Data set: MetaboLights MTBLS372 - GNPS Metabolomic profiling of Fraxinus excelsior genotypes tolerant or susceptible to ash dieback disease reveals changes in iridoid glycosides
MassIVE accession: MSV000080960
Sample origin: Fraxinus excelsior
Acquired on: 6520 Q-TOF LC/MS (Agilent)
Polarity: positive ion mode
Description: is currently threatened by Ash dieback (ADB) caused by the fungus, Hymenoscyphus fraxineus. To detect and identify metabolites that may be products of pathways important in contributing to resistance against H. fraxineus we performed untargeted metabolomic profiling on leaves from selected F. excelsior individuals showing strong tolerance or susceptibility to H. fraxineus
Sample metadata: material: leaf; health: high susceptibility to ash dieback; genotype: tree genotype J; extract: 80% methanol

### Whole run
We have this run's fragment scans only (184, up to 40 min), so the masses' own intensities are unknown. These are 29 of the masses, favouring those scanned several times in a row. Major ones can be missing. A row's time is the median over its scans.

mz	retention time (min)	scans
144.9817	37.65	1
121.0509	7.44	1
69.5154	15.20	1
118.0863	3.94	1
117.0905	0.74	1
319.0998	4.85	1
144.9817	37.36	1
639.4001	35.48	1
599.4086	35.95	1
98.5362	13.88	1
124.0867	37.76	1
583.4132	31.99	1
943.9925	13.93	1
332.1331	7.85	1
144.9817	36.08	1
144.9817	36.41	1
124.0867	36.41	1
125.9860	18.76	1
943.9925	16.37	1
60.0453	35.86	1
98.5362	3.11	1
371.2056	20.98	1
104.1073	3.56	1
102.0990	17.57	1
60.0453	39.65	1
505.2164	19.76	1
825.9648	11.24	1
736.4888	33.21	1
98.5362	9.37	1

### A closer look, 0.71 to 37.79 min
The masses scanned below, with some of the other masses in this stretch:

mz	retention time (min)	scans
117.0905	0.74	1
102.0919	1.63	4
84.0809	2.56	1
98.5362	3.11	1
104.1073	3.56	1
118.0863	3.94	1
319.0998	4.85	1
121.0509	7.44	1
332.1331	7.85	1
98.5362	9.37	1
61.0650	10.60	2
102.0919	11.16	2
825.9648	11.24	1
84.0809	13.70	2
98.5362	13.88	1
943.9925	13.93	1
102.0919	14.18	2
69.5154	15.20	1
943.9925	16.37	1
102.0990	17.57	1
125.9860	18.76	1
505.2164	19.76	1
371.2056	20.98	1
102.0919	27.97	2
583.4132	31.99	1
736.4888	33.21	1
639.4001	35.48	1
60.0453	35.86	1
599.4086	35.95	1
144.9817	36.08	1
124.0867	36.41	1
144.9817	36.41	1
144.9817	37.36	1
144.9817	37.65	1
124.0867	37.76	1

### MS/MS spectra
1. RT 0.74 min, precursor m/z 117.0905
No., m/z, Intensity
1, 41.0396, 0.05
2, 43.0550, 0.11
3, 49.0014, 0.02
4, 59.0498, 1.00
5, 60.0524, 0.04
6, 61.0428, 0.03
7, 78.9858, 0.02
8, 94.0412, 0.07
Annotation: Ion formula C6H13O2+; adduct and structure open.
Annotated peaks: 59.0498 C3H7O+ (C3H6O lost); 43.0550 C3H7+ (C3H6O2 lost)

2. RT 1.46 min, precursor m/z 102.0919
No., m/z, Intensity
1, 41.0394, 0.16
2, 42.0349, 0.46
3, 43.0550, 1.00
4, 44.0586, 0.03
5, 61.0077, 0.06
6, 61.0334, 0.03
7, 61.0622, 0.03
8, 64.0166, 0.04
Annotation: Ion formula C5H12NO+; adduct and structure open. Another ion of the same compound would help confirm this.
Annotated peaks: 43.0550 C3H7+ (C2H5NO lost); 41.0394 C3H5+ (C2H7NO lost)

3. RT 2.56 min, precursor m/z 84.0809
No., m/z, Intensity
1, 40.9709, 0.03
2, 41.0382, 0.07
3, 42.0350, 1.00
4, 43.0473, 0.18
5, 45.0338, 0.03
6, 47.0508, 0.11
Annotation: Ion formula C5H10N+; adduct and structure open. This scan alone may not settle the call.

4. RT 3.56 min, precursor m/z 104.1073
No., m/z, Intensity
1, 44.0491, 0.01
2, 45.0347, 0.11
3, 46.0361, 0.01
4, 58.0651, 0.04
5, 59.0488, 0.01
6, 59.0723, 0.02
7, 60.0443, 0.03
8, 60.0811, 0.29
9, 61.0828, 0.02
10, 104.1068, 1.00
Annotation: Level 2: Choline | C5H14NO | [M]+ | C[N+](C)(C)CCO.
Annotated peaks: 104.1068 C5H14NO+ (precursor); 60.0811 C3H10N+ protonated trimethylamine; 58.0651 C3H8N+ dimethyliminium; 44.0491 C2H6N+ (C3H8O lost)

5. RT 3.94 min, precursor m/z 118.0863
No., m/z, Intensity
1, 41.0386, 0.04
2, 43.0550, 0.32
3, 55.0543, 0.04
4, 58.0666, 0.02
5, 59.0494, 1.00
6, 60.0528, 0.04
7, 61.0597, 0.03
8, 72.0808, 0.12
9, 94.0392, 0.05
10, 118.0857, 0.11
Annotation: Ion formula C5H12NO2+; adduct and structure open. Class: Carboxylic acids and derivatives.
Annotated peaks: 118.0857 C5H12NO2+ (precursor); 72.0808 C4H10N+ (CH2O2 lost); 59.0494 C3H7O+ (C2H5NO lost); 55.0543 C4H7+ (CH5NO2 lost); 43.0550 C3H7+ (C2H5NO2 lost); 41.0386 C3H5+ (C2H7NO2 lost)

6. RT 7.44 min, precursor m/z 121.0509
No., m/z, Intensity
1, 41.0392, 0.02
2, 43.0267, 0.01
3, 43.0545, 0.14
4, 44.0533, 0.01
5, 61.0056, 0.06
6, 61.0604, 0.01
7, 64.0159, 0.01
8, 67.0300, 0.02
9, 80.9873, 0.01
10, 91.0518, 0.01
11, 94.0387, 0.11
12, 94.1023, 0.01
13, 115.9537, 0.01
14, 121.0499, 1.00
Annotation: Ion formula C5H5N4+; adduct and structure open.

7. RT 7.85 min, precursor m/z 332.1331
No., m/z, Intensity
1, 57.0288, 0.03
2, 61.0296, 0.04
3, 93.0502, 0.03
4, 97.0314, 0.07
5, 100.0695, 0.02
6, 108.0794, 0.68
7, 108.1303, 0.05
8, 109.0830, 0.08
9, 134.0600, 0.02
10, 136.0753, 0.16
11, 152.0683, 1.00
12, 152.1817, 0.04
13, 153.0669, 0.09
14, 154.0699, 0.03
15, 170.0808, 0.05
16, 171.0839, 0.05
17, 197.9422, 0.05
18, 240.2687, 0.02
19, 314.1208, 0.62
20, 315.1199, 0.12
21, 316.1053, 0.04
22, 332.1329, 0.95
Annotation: Tentatively Pyridoxine + O-Hex, Cc1ncc(COC2OC(CO)C(O)C(O)C2O)c(CO)c1O or a related isomer (C14H21NO8, [M+H]+). Class: Pyridines and derivatives.
Annotated peaks: 332.1329 C14H22NO8+ (precursor); 314.1208 C14H20NO7+ (H2O lost); 170.0808 C8H12NO3+; 136.0753 C8H10NO+; 108.0794 C7H10N+
Candidates for C14H21NO8 [M+H]+, with the chance of each: Pyridoxine + O-Hex, Cc1ncc(COC2OC(CO)C(O)C(O)C2O)c(CO)c1O: 0.23; Cc1ncc(COCC2OC(O)C(O)C(O)C2O)c(CO)c1O: 0.06; Cc1ncc(COC2(CO)OC(CO)C(O)C2O)c(CO)c1O: 0.04; other: 0.67

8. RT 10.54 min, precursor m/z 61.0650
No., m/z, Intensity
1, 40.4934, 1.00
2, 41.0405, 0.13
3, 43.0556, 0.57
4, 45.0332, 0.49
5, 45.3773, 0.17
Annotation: Ion formula C3H9O+; adduct and structure open. This scan alone may not settle the call. Much of the strong signal is not assigned to this ion.

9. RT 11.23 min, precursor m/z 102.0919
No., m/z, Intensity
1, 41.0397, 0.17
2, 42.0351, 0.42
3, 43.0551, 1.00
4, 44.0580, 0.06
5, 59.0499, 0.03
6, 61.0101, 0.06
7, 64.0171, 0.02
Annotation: Ion formula C5H12NO+; adduct and structure open. Another ion of the same compound would help confirm this.
Annotated peaks: 43.0551 C3H7+ (C2H5NO lost)

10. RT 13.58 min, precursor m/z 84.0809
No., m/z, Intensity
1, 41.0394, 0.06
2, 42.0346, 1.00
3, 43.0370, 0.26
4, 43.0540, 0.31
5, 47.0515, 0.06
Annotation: Ion formula C5H10N+; adduct and structure open. Class: Organonitrogen compounds.
Annotated peaks: 43.0540 C3H7+ (C2H3N lost); 42.0346 C2H4N+ (C3H6 lost); 41.0394 C3H5+ (C2H5N lost)

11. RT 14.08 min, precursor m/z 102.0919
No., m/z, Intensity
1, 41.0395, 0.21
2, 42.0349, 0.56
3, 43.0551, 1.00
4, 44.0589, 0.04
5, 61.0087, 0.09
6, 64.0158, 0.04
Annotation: Ion formula C5H12NO+; adduct and structure open. Another ion of the same compound would help confirm this.
Annotated peaks: 43.0551 C3H7+ (C2H5NO lost); 41.0395 C3H5+ (C2H7NO lost)

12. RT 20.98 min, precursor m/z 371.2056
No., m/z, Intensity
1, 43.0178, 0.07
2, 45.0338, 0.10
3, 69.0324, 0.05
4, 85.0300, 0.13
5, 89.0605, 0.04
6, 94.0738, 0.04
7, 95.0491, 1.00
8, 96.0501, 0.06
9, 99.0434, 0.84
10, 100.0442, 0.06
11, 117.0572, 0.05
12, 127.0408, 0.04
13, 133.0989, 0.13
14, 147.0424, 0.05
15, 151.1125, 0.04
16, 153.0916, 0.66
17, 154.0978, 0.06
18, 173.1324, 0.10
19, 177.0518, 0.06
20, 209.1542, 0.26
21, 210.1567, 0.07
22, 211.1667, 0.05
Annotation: Ion C19H31O7+, likely [M+H]+ of C19H30O7; structure open.
Annotated peaks: 209.1542 C13H21O2+; 173.1324 C13H17+; 153.0916 C9H13O2+; 147.0424 C9H7O2+; 99.0434 C5H7O2+; 95.0491 C6H7O+; 69.0324 C4H5O+; 45.0338 C2H5O+; 43.0178 C2H3O+

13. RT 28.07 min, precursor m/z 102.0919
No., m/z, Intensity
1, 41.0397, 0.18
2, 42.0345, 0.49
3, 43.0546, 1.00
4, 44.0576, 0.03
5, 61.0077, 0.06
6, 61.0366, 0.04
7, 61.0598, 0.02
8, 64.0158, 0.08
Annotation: Ion formula C5H12NO+; adduct and structure open. Another ion of the same compound would help confirm this.
Annotated peaks: 43.0546 C3H7+ (C2H5NO lost); 42.0345 C2H4N+ (C3H8O lost)

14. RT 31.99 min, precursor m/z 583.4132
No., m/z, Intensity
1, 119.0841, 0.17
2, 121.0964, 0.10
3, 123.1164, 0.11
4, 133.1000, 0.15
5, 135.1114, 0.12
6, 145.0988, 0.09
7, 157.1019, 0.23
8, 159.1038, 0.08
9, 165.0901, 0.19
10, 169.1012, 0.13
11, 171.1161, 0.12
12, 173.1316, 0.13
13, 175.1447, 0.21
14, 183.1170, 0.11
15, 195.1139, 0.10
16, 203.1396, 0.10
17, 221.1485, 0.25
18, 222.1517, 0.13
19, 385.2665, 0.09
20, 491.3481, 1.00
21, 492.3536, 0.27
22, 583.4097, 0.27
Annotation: Ion formula C40H55O3+; adduct and structure open.
Annotated peaks: 583.4097 C40H55O3+ (precursor); 491.3481 C33H47O3+ (C7H8 lost); 183.1170 C14H15+; 173.1316 C13H17+; 171.1161 C13H15+; 169.1012 C13H13+; 165.0901 C10H13O2+; 133.1000 C10H13+; 123.1164 C9H15+; 119.0841 C9H11+
Candidates for C40H56O4 [M+H-H2O]+, with the chance of each: violaxanthin, CC(C=CC=C(C)C=CC12OC1(C)CC(O)CC2(C)C)=CC=CC=C(C)C=CC=C(C)C=CC12OC1(C)CC(O)CC2(C)C: 0.22; 9'-cis-neoxanthin, CC(C=C=C1C(C)(C)CC(O)CC1(C)O)=CC=CC(C)=CC=CC=C(C)C=CC=C(C)C=CC12OC1(C)CC(O)CC2(C)C: 0.08; other: 0.70

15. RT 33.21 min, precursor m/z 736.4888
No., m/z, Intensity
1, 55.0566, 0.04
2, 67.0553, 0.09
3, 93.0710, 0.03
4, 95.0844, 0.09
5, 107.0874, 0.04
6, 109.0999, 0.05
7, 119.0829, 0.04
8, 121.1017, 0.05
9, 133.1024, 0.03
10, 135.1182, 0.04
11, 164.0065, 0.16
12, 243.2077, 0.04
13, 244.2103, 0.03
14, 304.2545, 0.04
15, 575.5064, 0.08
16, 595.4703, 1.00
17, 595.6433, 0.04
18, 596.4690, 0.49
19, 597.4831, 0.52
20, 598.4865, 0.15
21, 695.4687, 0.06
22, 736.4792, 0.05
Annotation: phosphatidylethanolamine; PE 36:6; C41H70NO8P; [M+H]+.
Annotated peaks: 597.4831 C39H65O4+; 595.4703 C39H63O4+; 121.1017 C9H13+; 109.0999 C8H13+; 95.0844 C7H11+

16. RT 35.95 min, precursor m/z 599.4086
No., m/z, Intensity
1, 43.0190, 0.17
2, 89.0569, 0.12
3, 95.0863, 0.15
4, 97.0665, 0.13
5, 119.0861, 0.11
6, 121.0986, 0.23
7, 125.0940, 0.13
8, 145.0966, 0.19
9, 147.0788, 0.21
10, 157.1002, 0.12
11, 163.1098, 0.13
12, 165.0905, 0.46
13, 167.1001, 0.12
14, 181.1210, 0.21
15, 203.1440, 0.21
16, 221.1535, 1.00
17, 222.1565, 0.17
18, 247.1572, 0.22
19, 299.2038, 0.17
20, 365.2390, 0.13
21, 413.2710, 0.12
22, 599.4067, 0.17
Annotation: Fragments with one fitting formula: 157.1002 C12H13+, 119.0861 C9H11+, 95.0863 C7H11+. No confident formula. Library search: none.

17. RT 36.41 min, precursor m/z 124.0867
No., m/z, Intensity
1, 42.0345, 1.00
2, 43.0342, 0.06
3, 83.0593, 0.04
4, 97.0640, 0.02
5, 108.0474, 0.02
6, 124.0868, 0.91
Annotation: Ion C6H10N3+, likely [M+H]+ of C6H9N3; structure open.
Annotated peaks: 124.0868 C6H10N3+ (precursor); 83.0593 C4H7N2+ (C2H3N lost); 42.0345 C2H4N+ (C4H6N2 lost)
Candidates for C6H9N3 [M+H]+, with the chance of each: 2,4,6-trimethyl-1,3,5-triazine, Cc1nc(C)nc(C)n1: 0.25; 3,3'-Iminobispropanenitrile, N#CCCNCCC#N: 0.10; 2,5-dimethylpyrimidin-4-amine, Cc1ncc(C)c(N)n1: 0.03; other: 0.62

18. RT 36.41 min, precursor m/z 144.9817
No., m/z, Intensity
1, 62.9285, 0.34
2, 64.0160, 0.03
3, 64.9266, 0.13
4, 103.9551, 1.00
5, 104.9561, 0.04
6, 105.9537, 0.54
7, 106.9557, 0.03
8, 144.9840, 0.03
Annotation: Reads as inorganic or metal-containing ion.

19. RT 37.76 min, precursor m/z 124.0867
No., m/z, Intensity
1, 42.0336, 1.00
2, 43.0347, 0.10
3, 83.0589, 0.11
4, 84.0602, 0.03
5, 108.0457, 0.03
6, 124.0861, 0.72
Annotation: Ion C6H10N3+, likely [M+H]+ of C6H9N3; structure open.
Annotated peaks: 124.0861 C6H10N3+ (precursor); 83.0589 C4H7N2+ (C2H3N lost); 42.0336 C2H4N+ (C4H6N2 lost)
Candidates for C6H9N3 [M+H]+, with the chance of each: 2,4,6-trimethyl-1,3,5-triazine, Cc1nc(C)nc(C)n1: 0.25; 3,3'-Iminobispropanenitrile, N#CCCNCCC#N: 0.10; 2,5-dimethylpyrimidin-4-amine, Cc1ncc(C)c(N)n1: 0.03; other: 0.62

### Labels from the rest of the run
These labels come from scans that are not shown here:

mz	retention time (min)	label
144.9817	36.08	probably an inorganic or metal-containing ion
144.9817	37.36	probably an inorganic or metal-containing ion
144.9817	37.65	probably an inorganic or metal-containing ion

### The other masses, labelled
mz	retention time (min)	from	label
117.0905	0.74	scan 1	C6H13O2+
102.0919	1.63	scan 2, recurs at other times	probably C5H12NO+ (perhaps background, or a peak's tail)
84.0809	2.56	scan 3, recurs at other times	probably C5H10N+ (perhaps background, or a peak's tail)
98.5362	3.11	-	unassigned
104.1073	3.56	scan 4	putatively Choline, C5H14NO [M]+
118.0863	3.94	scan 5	C5H12NO2+
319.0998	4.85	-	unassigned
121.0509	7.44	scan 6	probably C5H5N4+
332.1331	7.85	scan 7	tentatively Pyridoxine + O-Hex or an isomer, C14H21NO8 [M+H]+
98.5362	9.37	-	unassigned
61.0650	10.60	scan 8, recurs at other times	probably C3H9O+ (the spectrum may be mixed) (perhaps background, or a peak's tail)
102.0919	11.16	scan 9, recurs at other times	probably C5H12NO+ (perhaps background, or a peak's tail)
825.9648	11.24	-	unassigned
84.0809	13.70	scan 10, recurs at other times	C5H10N+ (perhaps background, or a peak's tail)
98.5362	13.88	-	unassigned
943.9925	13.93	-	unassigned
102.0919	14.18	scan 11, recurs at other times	probably C5H12NO+ (perhaps background, or a peak's tail)
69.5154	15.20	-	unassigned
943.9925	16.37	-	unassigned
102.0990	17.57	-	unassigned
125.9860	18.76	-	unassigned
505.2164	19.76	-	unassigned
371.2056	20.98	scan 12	probably C19H30O7 [M+H]+
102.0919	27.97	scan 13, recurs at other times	probably C5H12NO+ (perhaps background, or a peak's tail)
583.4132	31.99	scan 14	C40H55O3+
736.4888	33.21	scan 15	PE 36:6, C41H70NO8P [M+H]+
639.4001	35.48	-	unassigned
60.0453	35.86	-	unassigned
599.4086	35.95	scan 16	unassigned
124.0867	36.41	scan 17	probably C6H9N3 [M+H]+
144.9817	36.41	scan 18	probably an inorganic or metal-containing ion
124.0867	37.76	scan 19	probably C6H9N3 [M+H]+